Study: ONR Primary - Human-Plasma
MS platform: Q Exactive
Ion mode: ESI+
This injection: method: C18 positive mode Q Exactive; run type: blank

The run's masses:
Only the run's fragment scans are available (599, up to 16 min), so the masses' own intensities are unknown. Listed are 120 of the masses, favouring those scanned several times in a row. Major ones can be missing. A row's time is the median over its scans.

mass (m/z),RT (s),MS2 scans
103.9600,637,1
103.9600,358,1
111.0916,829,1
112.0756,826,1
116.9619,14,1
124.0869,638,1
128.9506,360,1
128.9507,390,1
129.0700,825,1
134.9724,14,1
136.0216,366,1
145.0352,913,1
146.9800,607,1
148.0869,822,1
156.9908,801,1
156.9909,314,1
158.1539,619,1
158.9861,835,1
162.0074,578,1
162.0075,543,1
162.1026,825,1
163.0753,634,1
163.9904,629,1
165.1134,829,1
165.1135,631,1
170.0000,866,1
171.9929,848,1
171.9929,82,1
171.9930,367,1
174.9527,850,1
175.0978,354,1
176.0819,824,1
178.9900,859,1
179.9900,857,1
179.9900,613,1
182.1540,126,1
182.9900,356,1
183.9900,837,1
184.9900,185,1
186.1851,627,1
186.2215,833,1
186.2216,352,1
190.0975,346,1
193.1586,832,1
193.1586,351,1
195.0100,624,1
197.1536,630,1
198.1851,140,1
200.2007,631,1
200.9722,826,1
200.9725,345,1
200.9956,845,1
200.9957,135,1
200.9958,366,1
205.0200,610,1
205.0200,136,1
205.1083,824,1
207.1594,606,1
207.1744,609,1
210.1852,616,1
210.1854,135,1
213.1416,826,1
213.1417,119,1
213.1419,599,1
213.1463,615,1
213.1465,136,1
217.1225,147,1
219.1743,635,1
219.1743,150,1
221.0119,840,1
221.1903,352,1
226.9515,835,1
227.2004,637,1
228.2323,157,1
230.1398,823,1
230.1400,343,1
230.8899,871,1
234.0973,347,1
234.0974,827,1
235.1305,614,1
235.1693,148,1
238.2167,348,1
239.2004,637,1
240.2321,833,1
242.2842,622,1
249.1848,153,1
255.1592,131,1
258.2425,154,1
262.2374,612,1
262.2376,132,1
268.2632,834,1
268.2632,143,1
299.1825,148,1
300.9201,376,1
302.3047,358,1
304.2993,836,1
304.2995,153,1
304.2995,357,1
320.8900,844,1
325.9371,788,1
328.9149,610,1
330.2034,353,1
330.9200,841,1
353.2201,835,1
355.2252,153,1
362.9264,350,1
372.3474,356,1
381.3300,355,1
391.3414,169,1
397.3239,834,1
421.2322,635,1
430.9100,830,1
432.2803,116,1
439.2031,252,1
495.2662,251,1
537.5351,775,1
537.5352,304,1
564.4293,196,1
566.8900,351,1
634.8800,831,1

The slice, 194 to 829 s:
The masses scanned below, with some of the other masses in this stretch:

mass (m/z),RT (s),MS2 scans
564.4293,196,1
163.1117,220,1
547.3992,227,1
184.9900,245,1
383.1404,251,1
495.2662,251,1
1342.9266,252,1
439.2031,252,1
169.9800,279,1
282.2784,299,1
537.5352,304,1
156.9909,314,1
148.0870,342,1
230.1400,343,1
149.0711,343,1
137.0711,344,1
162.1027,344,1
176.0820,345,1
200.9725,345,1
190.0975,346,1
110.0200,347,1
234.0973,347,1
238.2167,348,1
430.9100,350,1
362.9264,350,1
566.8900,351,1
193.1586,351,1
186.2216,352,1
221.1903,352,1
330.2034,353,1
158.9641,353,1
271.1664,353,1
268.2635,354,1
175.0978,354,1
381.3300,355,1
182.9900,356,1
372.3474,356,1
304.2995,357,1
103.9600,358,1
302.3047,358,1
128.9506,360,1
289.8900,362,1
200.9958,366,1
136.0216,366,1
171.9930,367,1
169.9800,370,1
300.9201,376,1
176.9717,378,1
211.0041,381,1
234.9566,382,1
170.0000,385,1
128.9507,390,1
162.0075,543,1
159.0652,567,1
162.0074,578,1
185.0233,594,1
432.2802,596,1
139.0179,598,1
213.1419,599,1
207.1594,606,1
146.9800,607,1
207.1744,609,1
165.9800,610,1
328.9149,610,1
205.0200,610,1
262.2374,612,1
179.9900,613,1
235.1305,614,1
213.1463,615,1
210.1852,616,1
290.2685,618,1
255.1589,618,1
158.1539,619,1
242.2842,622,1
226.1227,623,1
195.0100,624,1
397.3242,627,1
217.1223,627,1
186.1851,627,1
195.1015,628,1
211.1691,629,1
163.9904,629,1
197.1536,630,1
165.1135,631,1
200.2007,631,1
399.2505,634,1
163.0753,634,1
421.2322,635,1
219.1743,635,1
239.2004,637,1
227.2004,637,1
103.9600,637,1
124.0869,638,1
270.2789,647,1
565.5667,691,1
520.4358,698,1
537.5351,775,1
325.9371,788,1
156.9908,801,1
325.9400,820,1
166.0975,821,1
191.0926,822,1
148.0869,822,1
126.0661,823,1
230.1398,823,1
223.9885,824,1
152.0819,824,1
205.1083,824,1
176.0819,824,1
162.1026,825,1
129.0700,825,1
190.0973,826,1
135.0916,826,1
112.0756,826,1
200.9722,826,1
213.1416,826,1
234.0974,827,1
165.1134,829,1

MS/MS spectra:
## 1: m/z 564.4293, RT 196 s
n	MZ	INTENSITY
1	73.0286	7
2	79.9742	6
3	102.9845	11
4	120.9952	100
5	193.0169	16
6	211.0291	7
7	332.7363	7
Ion C30H62NO6S+, likely [M+NH4]+ of C30H58O6S; structure open.
Structure candidates for C30H58O6S [M+NH4]+, most likely first: Propanoic acid, 3,3'-sulfonylbis-, didodecyl ester, CCCCCCCCCCCCOC(=O)CCS(=O)(=O)CCC(=O)OCCCCCCCCCCCC 0.46; something else 0.54
Annotated peaks: 73.0286: C3H5O2+; 102.9845: C3H3O2S+; 120.9952: C3H5O3S+; 193.0169: C6H9O5S+

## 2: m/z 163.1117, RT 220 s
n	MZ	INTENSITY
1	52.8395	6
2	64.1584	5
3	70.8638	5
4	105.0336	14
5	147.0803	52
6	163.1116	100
Ion C11H15O+, likely [M+H]+ of C11H14O; structure open.
Annotated peaks: 105.0336: C7H5O+ loss of C4H10; 147.0803: C10H11O+ loss of CH4; 163.1116: C11H15O+ (precursor)

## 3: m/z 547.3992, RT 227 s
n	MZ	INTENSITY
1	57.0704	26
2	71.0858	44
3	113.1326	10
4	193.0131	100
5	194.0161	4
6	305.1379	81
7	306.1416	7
Ion C33H55O6+, likely [M+H]+ of C33H54O6; structure open. Likely class: Benzene and substituted derivatives.
Annotated peaks: 57.0704: C4H9+; 71.0858: C5H11+; 113.1326: C8H17+; 193.0131: C9H5O5+; 305.1379: C17H21O5+

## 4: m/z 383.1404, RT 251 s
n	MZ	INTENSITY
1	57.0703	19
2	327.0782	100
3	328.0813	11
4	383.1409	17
Tentatively (2-tert-butylphenyl) diphenyl phosphate, CC(C)(C)c1ccccc1OP(=O)(Oc1ccccc1)Oc1ccccc1 or a related isomer (C22H23O4P, [M+H]+).
Structure candidates for C22H23O4P [M+H]+, most likely first: (2-tert-butylphenyl) diphenyl phosphate, CC(C)(C)c1ccccc1OP(=O)(Oc1ccccc1)Oc1ccccc1 0.31; (4-tert-butylphenyl) diphenyl phosphate, CC(C)(C)c1ccc(OP(=O)(Oc2ccccc2)Oc2ccccc2)cc1 0.22; something else 0.47
Annotated peaks: 57.0703: C4H9+; 327.0782: C18H16O4P+ loss of C4H8; 383.1409: C22H24O4P+ (precursor)

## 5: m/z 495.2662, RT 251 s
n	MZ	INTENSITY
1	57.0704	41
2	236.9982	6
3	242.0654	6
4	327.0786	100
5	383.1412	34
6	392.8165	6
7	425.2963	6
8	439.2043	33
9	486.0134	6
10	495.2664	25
Ion C30H40O4P+, likely [M+H]+ of C30H39O4P; structure open.
Structure candidates for C30H39O4P [M+H]+, most likely first: tris(4-tert-butylphenyl) phosphate, CC(C)(C)c1ccc(OP(=O)(Oc2ccc(C(C)(C)C)cc2)Oc2ccc(C(C)(C)C)cc2)cc1 0.23; Tris(tert-butylphenyl) phosphate, CC(C)(C)c1ccccc1OP(=O)(Oc1ccccc1C(C)(C)C)Oc1ccccc1C(C)(C)C 0.08; something else 0.69
Annotated peaks: 57.0704: C4H9+; 327.0786: C18H16O4P+; 383.1412: C22H24O4P+; 439.2043: C26H32O4P+ loss of C4H8; 495.2664: C30H40O4P+ (precursor)

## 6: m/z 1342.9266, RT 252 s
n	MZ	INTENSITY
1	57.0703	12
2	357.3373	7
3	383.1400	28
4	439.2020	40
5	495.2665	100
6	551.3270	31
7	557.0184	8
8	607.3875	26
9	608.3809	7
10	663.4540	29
[2M+NH4]+ of C42H63O4P, probably Tris(2,4-di-tert-butylphenyl)phosphate, CC(C)(C)c1ccc(OP(=O)(Oc2ccc(C(C)(C)C)cc2C(C)(C)C)Oc2ccc(C(C)(C)C)cc2C(C)(C)C)c(C(C)(C)C)c1. Likely class: Organic phosphoric acids and derivatives. Another ion of the same compound would help confirm this.
Annotated peaks: 57.0703: C4H9+ (*C(C)(C)C); 357.3373: C22H45O3+; 383.1400: C22H24O4P+

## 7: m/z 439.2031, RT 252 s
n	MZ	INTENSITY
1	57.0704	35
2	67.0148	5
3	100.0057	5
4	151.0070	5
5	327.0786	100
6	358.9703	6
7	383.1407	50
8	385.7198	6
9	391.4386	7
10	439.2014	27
Ion C26H32O4P+, likely [M+H]+ of C26H31O4P; structure open.
Structure candidates for C26H31O4P [M+H]+, most likely first: bis(4-tert-butylphenyl) phenyl phosphate, CC(C)(C)c1ccc(OP(=O)(Oc2ccccc2)Oc2ccc(C(C)(C)C)cc2)cc1 0.16; bis(2-tert-butylphenyl) phenyl phosphate, CC(C)(C)c1ccccc1OP(=O)(Oc1ccccc1)Oc1ccccc1C(C)(C)C 0.15; (2,4-ditert-butylphenyl) diphenyl phosphate, CC(C)(C)c1ccc(OP(=O)(Oc2ccccc2)Oc2ccccc2)c(C(C)(C)C)c1 0.05; bis(3-tert-butylphenyl) phenyl phosphate, CC(C)(C)c1cccc(OP(=O)(Oc2ccccc2)Oc2cccc(C(C)(C)C)c2)c1 0.03; something else 0.61
Annotated peaks: 57.0704: C4H9+; 327.0786: C18H16O4P+; 383.1407: C22H24O4P+ loss of C4H8; 439.2014: C26H32O4P+ (precursor)

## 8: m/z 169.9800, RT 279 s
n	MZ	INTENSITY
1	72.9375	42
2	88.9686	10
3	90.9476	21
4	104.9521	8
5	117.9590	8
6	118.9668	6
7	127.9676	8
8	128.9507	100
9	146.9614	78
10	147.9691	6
Likely inorganic or metal-containing ion.

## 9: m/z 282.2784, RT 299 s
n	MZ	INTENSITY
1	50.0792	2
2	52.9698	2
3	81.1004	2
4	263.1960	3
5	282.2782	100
Best ion formula, uncertain: C18H36NO+.

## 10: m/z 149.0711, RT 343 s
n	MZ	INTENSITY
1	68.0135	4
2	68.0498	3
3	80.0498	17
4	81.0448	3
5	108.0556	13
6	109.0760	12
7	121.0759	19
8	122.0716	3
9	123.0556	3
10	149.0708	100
The ion is C8H9N2O+. Possibly formed in the source.
Annotated peaks: 68.0135: C3H2NO+ loss of C5H7N; 68.0498: C4H6N+ loss of C4H3NO; 80.0498: C5H6N+ loss of C3H3NO; 81.0448: C4H5N2+ loss of C4H4O; 121.0759: C7H9N2+ loss of CO; 123.0556: C6H7N2O+ loss of C2H2; 149.0708: C8H9N2O+ (precursor)

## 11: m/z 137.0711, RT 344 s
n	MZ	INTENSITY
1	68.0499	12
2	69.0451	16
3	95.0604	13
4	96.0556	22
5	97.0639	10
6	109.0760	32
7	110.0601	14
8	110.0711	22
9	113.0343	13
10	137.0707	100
The ion is C7H9N2O+.
Annotated peaks: 68.0499: C4H6N+ loss of C3H3NO; 69.0451: C3H5N2+ loss of C4H4O; 95.0604: C5H7N2+ loss of C2H2O; 97.0639: C6H9O+ loss of CN2; 109.0760: C6H9N2+ loss of CO; 110.0601: C6H8NO+ loss of HCN; 137.0707: C7H9N2O+ (precursor)

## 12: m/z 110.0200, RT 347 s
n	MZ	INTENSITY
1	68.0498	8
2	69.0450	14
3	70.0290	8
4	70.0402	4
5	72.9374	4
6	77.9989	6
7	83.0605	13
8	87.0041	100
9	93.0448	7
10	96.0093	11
No annotation.

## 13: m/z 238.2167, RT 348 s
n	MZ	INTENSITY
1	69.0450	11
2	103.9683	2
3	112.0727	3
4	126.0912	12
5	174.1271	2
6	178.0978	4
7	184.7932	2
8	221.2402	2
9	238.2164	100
Best ion formula, uncertain: C15H28NO+.

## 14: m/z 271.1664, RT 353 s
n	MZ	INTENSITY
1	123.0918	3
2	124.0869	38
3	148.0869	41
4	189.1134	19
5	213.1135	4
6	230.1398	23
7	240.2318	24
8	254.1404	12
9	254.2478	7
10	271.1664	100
Best ion formula, uncertain: C14H19N6+.
Annotated peaks: 123.0918: C7H11N2+; 124.0869: C6H10N3+; 148.0869: C8H10N3+; 189.1134: C10H13N4+ loss of C4H6N2; 213.1135: C12H13N4+ loss of C2H6N2; 230.1398: C12H16N5+ loss of C2H3N; 254.1404: C14H16N5+ loss of NH3; 271.1664: C14H19N6+ (precursor)

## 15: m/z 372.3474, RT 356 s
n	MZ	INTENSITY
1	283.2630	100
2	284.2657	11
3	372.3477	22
Likely 2-hexadecanoyloxyethyl-(2-hydroxyethyl)-dimethylazanium, CCCCCCCCCCCCCCCC(=O)OCC[N+](C)(C)CCO or a close isomer (C22H46NO3, [M]+).
Annotated peaks: 283.2630: C18H35O2+ loss of C4H11NO; 372.3477: C22H46NO3+ (precursor)

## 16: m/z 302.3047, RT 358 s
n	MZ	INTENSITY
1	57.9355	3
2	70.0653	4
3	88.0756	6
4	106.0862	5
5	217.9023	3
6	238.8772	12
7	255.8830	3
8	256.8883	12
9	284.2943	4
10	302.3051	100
The ion is C18H40NO2+.

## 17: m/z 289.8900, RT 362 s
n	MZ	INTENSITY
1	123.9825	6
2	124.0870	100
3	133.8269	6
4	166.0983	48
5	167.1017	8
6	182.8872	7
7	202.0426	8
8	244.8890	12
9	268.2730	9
Likely inorganic or metal-containing ion. This scan alone may not settle the call.

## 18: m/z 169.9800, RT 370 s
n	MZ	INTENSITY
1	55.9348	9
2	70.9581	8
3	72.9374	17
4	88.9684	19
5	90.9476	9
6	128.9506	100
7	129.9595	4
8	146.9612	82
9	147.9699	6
Likely inorganic or metal-containing ion.

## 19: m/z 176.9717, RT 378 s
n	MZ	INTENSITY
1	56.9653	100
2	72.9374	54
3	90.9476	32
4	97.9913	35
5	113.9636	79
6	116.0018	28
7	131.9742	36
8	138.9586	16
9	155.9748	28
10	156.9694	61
Likely inorganic or metal-containing ion.

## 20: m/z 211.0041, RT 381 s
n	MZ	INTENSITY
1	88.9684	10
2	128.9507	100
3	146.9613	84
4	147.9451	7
Likely inorganic or metal-containing ion.

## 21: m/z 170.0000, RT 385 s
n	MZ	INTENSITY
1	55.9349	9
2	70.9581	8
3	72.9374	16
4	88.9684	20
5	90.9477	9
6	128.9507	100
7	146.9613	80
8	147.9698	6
Likely inorganic or metal-containing ion.

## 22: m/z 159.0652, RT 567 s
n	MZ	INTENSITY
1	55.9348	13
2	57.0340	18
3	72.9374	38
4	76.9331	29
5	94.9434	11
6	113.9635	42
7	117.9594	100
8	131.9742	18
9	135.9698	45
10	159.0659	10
Likely inorganic or metal-containing ion.

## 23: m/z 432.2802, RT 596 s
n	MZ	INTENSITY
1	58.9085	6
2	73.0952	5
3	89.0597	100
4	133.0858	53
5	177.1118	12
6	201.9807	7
[M+NH4]+ of C18H38O10: Nonaethylene glycol, OCCOCCOCCOCCOCCOCCOCCOCCOCCO, or an isomer much like it. Likely class: Organooxygen compounds.
Structure candidates for C18H38O10 [M+NH4]+, most likely first: Nonaethylene glycol, OCCOCCOCCOCCOCCOCCOCCOCCOCCO 0.43; something else 0.57
Annotated peaks: 89.0597: C4H9O2+; 133.0858: C6H13O3+; 177.1118: C8H17O4+

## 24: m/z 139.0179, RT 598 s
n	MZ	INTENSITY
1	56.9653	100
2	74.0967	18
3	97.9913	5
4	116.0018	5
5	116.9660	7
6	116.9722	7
Likely inorganic or metal-containing ion.

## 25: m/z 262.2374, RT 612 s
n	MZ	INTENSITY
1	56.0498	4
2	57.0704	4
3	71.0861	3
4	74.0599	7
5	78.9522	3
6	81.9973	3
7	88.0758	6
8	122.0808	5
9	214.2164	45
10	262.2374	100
Tentatively N,N-bis(2-hydroxyethyl)decan-1-amine oxide, CCCCCCCCCC[N+]([O-])(CCO)CCO or a related isomer (C14H31NO3, [M+H]+).
Structure candidates for C14H31NO3 [M+H]+, most likely first: N,N-bis(2-hydroxyethyl)decan-1-amine oxide, CCCCCCCCCC[N+]([O-])(CCO)CCO 0.37; something else 0.63
Annotated peaks: 56.0498: C3H6N+; 57.0704: C4H9+; 71.0861: C5H11+; 74.0599: C3H8NO+; 88.0758: C4H10NO+; 122.0808: C4H12NO3+; 214.2164: C13H28NO+ loss of CH4O2; 262.2374: C14H32NO3+ (precursor)

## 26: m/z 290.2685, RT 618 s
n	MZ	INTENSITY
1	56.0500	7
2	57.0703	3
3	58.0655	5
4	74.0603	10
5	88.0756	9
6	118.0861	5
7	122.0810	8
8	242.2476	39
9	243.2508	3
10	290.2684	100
The ion is C16H36NO3+.
Annotated peaks: 56.0500: C3H6N+; 57.0703: C4H9+; 58.0655: C3H8N+; 74.0603: C3H8NO+; 88.0756: C4H10NO+; 118.0861: C5H12NO2+; 122.0810: C4H12NO3+; 242.2476: C15H32NO+ loss of CH4O2; 290.2684: C16H36NO3+ (precursor)

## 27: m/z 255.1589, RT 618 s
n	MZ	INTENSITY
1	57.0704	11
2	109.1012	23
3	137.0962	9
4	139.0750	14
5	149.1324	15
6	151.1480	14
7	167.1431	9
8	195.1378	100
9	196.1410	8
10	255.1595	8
Ion C14H23O4+, likely [M+H]+ of C14H22O4; structure open.
Annotated peaks: 57.0704: C4H9+; 109.1012: C8H13+; 137.0962: C9H13O+; 139.0750: C8H11O2+; 149.1324: C11H17+; 151.1480: C11H19+; 167.1431: C11H19O+ loss of C3H4O3; 195.1378: C12H19O2+ loss of C2H4O2; 255.1595: C14H23O4+ (precursor)

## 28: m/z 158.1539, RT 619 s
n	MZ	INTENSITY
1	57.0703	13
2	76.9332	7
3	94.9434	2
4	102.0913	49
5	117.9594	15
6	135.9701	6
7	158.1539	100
Ion C9H20NO+, likely [M+H]+ of C9H19NO; structure open.
Annotated peaks: 57.0703: C4H9+; 102.0913: C5H12NO+ loss of C4H8; 158.1539: C9H20NO+ (precursor)

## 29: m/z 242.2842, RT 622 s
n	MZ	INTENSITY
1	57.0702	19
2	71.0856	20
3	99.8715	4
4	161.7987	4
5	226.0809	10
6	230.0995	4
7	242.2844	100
The ion is C16H36N+. Likely class: Organonitrogen compounds.
Annotated peaks: 57.0702: C4H9+; 71.0856: C5H11+; 242.2844: C16H36N+ (precursor)

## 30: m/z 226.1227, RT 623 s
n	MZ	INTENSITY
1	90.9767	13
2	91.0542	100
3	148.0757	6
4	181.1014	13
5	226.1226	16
The ion is C15H16NO+.
Annotated peaks: 91.0542: C7H7+; 148.0757: C9H10NO+ loss of C6H6; 181.1014: C14H13+ loss of CH3NO; 226.1226: C15H16NO+ (precursor)

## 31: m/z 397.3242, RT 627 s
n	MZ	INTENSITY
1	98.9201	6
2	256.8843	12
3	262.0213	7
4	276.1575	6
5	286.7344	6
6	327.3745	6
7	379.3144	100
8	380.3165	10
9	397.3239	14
Precursor loses H2O to 379.3144. Candidate ion formulas, none certain: C23H45N2OS+ 0.08.

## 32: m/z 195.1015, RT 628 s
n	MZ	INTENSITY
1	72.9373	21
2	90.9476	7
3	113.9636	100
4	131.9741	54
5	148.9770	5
Best ion formula, uncertain: C11H15O3+. Much of the strong signal is not assigned to this ion.

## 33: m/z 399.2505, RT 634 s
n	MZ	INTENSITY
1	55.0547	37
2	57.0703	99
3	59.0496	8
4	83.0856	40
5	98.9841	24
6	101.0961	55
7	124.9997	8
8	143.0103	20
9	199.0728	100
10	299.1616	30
[M+H]+ of C18H39O7P; best candidate, uncertain: Tri(butoxyethyl)phosphate, CCCCOCCOP(=O)(OCCOCCCC)OCCOCCCC. Likely class: Organic phosphoric acids and derivatives.
Structure candidates for C18H39O7P [M+H]+, most likely first: Tri(butoxyethyl)phosphate, CCCCOCCOP(=O)(OCCOCCCC)OCCOCCCC 0.51; something else 0.49
Annotated peaks: 55.0547: C4H7+; 57.0703: C4H9+; 59.0496: C3H7O+; 83.0856: C6H11+; 98.9841: H4O4P+; 101.0961: C6H13O+; 124.9997: C2H6O4P+; 143.0103: C2H8O5P+; 199.0728: C6H16O5P+; 299.1616: C12H28O6P+

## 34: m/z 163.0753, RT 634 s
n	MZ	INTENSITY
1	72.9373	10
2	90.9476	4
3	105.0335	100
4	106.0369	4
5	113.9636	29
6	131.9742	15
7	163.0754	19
The ion is C10H11O2+.
Annotated peaks: 105.0335: C7H5O+ loss of C3H6O; 163.0754: C10H11O2+ (precursor)

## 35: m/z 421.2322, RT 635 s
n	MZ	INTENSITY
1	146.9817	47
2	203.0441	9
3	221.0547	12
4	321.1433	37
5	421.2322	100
Elutes with scan 33, and the two masses fit one molecule, C18H39O7P, as [M+H]+ there and [M+Na]+ here. The ion is then C18H39NaO7P+.
Structure candidates for C18H39O7P [M+Na]+, most likely first: Tri(butoxyethyl)phosphate, CCCCOCCOP(=O)(OCCOCCCC)OCCOCCCC 0.10; something else 0.90
Annotated peaks: 146.9817: C2H5NaO4P+; 203.0441: C6H13NaO4P+; 221.0547: C6H15NaO5P+; 321.1433: C12H27NaO6P+; 421.2322: C18H39NaO7P+ (precursor)

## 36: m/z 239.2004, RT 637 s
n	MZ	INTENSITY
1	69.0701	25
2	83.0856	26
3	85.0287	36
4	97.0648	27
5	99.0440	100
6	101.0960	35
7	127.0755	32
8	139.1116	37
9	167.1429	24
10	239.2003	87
The ion is C15H27O2+.
Annotated peaks: 69.0701: C5H9+; 83.0856: C6H11+; 85.0287: C4H5O2+; 97.0648: C6H9O+; 99.0440: C5H7O2+; 101.0960: C6H13O+; 127.0755: C7H11O2+; 139.1116: C9H15O+; 167.1429: C11H19O+ loss of C4H8O; 239.2003: C15H27O2+ (precursor)

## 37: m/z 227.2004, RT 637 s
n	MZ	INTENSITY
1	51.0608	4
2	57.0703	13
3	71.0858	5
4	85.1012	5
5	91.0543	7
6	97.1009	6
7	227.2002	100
The ion is C14H27O2+.
Annotated peaks: 57.0703: C4H9+; 71.0858: C5H11+; 85.1012: C6H13+; 91.0543: C7H7+; 97.1009: C7H13+; 227.2002: C14H27O2+ (precursor)

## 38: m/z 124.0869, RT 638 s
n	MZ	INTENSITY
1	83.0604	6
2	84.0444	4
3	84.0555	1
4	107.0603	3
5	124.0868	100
The ion is C6H10N3+.
Annotated peaks: 83.0604: C4H7N2+ loss of C2H3N; 84.0555: C3H6N3+ loss of C3H4; 107.0603: C6H7N2+ loss of NH3; 124.0868: C6H10N3+ (precursor)

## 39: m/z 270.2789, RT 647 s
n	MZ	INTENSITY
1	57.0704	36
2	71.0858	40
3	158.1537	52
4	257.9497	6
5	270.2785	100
Ion C17H36NO+, likely [M+H]+ of C17H35NO; structure open.
Structure candidates for C17H35NO [M+H]+, most likely first: N,N-bis(2-ethylhexyl)formamide, CCCCC(CC)CN(C=O)CC(CC)CCCC 0.20; N,N-dioctylformamide, CCCCCCCCN(C=O)CCCCCCCC 0.06; N-octylnonanamide, CCCCCCCCNC(=O)CCCCCCCC 0.04; something else 0.70
Annotated peaks: 57.0704: C4H9+; 71.0858: C5H11+; 158.1537: C9H20NO+; 270.2785: C17H36NO+ (precursor)

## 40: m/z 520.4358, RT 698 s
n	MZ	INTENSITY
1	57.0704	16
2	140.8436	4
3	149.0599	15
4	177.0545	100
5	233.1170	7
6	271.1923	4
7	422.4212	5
Ion C32H58NO4+, likely [M+NH4]+ of C32H54O4; structure open.
Annotated peaks: 57.0704: C4H9+; 149.0599: C9H9O2+; 177.0545: C10H9O3+; 233.1170: C14H17O3+

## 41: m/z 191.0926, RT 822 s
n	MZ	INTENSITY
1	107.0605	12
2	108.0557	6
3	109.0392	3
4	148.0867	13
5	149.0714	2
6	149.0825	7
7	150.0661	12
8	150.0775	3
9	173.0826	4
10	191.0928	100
The ion is C9H11N4O+.
Annotated peaks: 107.0605: C6H7N2+ loss of C3H4N2O; 108.0557: C5H6N3+ loss of C4H5NO; 109.0392: C5H5N2O+ loss of C4H6N2; 148.0867: C8H10N3+ loss of HNCO; 149.0714: C8H9N2O+ loss of CH2N2; 149.0825: C7H9N4+ loss of C2H2O; 150.0661: C7H8N3O+ loss of C2H3N; 173.0826: C9H9N4+ loss of H2O; 191.0928: C9H11N4O+ (precursor)

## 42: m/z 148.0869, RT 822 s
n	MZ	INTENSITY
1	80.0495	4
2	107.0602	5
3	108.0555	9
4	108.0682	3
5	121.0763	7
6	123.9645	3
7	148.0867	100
The ion is C8H10N3+. Possibly formed in the source.
Annotated peaks: 80.0495: C5H6N+ loss of C3H4N2; 107.0602: C6H7N2+ loss of C2H3N; 108.0555: C5H6N3+ loss of C3H4; 108.0682: C6H8N2+•; 121.0763: C7H9N2+ loss of HCN; 148.0867: C8H10N3+ (precursor)

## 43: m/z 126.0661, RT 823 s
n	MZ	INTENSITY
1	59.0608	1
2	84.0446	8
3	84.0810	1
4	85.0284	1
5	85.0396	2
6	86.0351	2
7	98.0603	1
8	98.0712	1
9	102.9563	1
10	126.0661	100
Ion C5H8N3O+, likely [M+H]+ of C5H7N3O; structure open. Likely class: Diazines.
Structure candidates for C5H7N3O [M+H]+, most likely first: 2-amino-4-hydroxy-6-methylpyrimidine, Cc1cc(O)nc(N)n1 0.57; something else 0.43
Annotated peaks: 59.0608: C2H7N2+ loss of C3HNO; 84.0446: C4H6NO+ loss of CH2N2; 85.0396: C3H5N2O+ loss of C2H3N; 98.0712: C4H8N3+ loss of CO; 126.0661: C5H8N3O+ (precursor)

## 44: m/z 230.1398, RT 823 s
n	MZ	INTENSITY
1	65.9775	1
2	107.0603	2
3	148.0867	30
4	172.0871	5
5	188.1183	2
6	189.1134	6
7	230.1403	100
The ion is C12H16N5+.
Annotated peaks: 107.0603: C6H7N2+; 148.0867: C8H10N3+ loss of C4H6N2; 172.0871: C10H10N3+ loss of C2H6N2; 188.1183: C11H14N3+ loss of CH2N2; 189.1134: C10H13N4+ loss of C2H3N; 230.1403: C12H16N5+ (precursor)

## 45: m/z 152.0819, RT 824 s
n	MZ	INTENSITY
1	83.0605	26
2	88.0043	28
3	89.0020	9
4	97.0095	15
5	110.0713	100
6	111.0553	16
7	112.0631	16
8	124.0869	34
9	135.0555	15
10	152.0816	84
The ion is C7H10N3O+.
Annotated peaks: 83.0605: C4H7N2+ loss of C3H3NO; 110.0713: C5H8N3+ loss of C2H2O; 111.0553: C5H7N2O+ loss of C2H3N; 124.0869: C6H10N3+ loss of CO; 135.0555: C7H7N2O+ loss of NH3; 152.0816: C7H10N3O+ (precursor)

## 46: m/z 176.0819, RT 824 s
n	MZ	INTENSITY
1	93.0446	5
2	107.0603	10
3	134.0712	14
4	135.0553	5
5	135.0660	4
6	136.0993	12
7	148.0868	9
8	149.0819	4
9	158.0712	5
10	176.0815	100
The ion is C9H10N3O+.
Annotated peaks: 93.0446: C5H5N2+ loss of C4H5NO; 107.0603: C6H7N2+ loss of C3H3NO; 134.0712: C7H8N3+ loss of C2H2O; 135.0553: C7H7N2O+ loss of C2H3N; 148.0868: C8H10N3+ loss of CO; 158.0712: C9H8N3+ loss of H2O; 176.0815: C9H10N3O+ (precursor)

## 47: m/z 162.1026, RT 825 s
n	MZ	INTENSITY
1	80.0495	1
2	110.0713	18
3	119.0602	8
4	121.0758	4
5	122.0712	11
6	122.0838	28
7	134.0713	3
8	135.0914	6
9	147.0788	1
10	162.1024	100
The ion is C9H12N3+.
Annotated peaks: 80.0495: C5H6N+ loss of C4H6N2; 110.0713: C5H8N3+ loss of C4H4; 119.0602: C7H7N2+ loss of C2H5N; 121.0758: C7H9N2+ loss of C2H3N; 122.0712: C6H8N3+ loss of C3H4; 122.0838: C7H10N2+•; 134.0713: C7H8N3+ loss of C2H4; 135.0914: C8H11N2+ loss of HCN; 162.1024: C9H12N3+ (precursor)

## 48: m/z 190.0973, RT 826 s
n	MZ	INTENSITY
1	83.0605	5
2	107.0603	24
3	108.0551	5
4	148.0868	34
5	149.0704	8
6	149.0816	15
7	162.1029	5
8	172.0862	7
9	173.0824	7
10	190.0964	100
The ion is C10H12N3O+.
Annotated peaks: 83.0605: C4H7N2+; 107.0603: C6H7N2+ loss of C4H5NO; 108.0551: C5H6N3+ loss of C5H6O; 148.0868: C8H10N3+ loss of C2H2O; 149.0704: C8H9N2O+ loss of C2H3N; 162.1029: C9H12N3+ loss of CO; 172.0862: C10H10N3+ loss of H2O; 190.0964: C10H12N3O+ (precursor)

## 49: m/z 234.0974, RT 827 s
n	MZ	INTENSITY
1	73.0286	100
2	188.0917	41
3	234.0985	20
The ion is C9H16NO6+. Likely class: Carboxylic acids and derivatives.
Structure candidates for C9H15NO6 [M+H]+, most likely first: 2-[bis(2-formyloxyethyl)amino]ethyl formate, O=COCCN(CCOC=O)CCOC=O 0.25; 3-[bis(2-formyloxyethyl)amino]propanoic acid, O=COCCN(CCOC=O)CCC(=O)O 0.05; 3-[bis(2-carboxyethyl)amino]propanoic acid, O=C(O)CCN(CCC(=O)O)CCC(=O)O 0.04; something else 0.66
Annotated peaks: 73.0286: C3H5O2+; 188.0917: C8H14NO4+ loss of CH2O2; 234.0985: C9H16NO6+ (precursor)

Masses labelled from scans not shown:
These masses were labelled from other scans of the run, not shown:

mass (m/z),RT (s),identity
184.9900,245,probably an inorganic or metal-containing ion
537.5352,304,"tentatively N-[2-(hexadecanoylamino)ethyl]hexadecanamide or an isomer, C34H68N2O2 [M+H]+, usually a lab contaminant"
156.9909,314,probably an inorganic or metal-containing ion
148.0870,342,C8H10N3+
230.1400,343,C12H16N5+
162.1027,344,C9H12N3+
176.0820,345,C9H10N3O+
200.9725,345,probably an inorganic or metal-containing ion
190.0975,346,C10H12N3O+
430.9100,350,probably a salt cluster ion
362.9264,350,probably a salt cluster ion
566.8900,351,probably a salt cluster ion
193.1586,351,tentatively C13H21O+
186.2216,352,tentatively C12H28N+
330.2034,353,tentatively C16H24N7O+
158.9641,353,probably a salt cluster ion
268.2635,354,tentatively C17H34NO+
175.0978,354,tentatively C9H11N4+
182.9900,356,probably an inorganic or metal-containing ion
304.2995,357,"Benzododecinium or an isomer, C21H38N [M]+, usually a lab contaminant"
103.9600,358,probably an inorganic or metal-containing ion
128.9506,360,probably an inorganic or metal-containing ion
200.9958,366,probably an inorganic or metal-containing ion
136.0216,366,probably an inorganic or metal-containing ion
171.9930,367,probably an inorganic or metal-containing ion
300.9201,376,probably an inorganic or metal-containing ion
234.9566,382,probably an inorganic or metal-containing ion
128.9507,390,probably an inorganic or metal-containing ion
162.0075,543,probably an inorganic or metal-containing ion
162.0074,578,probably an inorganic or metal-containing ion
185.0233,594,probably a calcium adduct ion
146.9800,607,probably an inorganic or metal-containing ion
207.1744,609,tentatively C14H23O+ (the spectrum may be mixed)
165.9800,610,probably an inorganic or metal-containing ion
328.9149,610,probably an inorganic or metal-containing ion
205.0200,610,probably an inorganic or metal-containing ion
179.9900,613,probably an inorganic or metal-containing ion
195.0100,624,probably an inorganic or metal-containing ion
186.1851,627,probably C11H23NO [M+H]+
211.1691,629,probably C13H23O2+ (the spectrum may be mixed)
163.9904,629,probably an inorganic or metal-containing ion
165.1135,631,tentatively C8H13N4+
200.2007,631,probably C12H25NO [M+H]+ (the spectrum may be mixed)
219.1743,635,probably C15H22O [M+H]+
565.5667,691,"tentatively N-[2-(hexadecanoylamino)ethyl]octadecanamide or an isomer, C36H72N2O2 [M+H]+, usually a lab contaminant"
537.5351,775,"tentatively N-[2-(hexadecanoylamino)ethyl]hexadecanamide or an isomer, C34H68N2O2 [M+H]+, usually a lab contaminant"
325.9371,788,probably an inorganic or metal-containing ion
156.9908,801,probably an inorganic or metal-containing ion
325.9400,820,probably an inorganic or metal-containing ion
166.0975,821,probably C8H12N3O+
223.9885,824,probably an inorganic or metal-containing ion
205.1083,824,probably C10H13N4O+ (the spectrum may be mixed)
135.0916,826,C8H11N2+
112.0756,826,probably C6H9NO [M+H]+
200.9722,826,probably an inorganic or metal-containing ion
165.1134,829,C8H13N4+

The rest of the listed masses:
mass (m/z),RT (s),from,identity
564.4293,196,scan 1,probably C30H58O6S [M+NH4]+
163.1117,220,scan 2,probably C11H14O [M+H]+
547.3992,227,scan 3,probably C33H54O6 [M+H]+
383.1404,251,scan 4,"tentatively (2-tert-butylphenyl) diphenyl phosphate or an isomer, C22H23O4P [M+H]+, usually a lab contaminant"
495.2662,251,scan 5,probably C30H39O4P [M+H]+
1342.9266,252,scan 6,"likely Tris(2,4-di-tert-butylphenyl)phosphate, C42H63O4P [2M+NH4]+, usually a lab contaminant"
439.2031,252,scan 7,probably C26H31O4P [M+H]+
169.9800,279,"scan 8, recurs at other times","probably an inorganic or metal-containing ion (perhaps background, or a peak's tail)"
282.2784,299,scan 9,tentatively C18H36NO+
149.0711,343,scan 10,C8H9N2O+
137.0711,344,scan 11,C7H9N2O+
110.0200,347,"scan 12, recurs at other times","no label (perhaps background, or a peak's tail)"
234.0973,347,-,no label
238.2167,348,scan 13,tentatively C15H28NO+
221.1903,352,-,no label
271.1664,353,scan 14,tentatively C14H19N6+
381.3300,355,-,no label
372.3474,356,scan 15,"likely 2-hexadecanoyloxyethyl-(2-hydroxyethyl)-dimethylazanium or an isomer, C22H46NO3 [M]+"
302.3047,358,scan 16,probably C18H40NO2+
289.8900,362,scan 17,probably an inorganic or metal-containing ion
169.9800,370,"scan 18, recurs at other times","probably an inorganic or metal-containing ion (perhaps background, or a peak's tail)"
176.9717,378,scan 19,probably an inorganic or metal-containing ion
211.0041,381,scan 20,probably an inorganic or metal-containing ion
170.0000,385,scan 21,probably an inorganic or metal-containing ion
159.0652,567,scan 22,probably an inorganic or metal-containing ion
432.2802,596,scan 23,"Nonaethylene glycol or an isomer, C18H38O10 [M+NH4]+, usually a lab contaminant"
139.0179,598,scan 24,probably an inorganic or metal-containing ion
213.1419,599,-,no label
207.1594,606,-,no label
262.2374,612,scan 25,"tentatively N,N-bis(2-hydroxyethyl)decan-1-amine oxide or an isomer, C14H31NO3 [M+H]+, usually a lab contaminant"
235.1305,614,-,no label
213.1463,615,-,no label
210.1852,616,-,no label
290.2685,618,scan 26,C16H36NO3+
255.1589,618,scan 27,probably C14H22O4 [M+H]+
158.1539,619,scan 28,probably C9H19NO [M+H]+
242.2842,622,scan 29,C16H36N+
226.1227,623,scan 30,C15H16NO+
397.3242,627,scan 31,no label
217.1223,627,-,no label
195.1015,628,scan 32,tentatively C11H15O3+ (the spectrum may be mixed)
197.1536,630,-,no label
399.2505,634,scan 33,"tentatively Tri(butoxyethyl)phosphate, C18H39O7P [M+H]+, usually a lab contaminant"
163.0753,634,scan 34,C10H11O2+
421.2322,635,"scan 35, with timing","probably [M+Na]+ of the molecule that gives 399.2505 (tentatively Tri(butoxyethyl)phosphate), usually a lab contaminant"
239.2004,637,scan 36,C15H27O2+
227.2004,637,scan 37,C14H27O2+
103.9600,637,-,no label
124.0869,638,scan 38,C6H10N3+
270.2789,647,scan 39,probably C17H35NO [M+H]+
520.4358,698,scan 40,probably C32H54O4 [M+NH4]+
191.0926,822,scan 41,C9H11N4O+
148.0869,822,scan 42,C8H10N3+
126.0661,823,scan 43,probably C5H7N3O [M+H]+
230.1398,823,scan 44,C12H16N5+
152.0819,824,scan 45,C7H10N3O+
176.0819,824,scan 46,C9H10N3O+
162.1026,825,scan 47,C9H12N3+
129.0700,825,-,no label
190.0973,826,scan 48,C10H12N3O+
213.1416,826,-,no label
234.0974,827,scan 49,C9H16NO6+

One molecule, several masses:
- At 634 s, 2 masses probably come from one molecule, tentatively Tri(butoxyethyl)phosphate (C18H39O7P), usually a lab contaminant: 399.2505 [M+H]+ and 421.2322 [M+Na]+.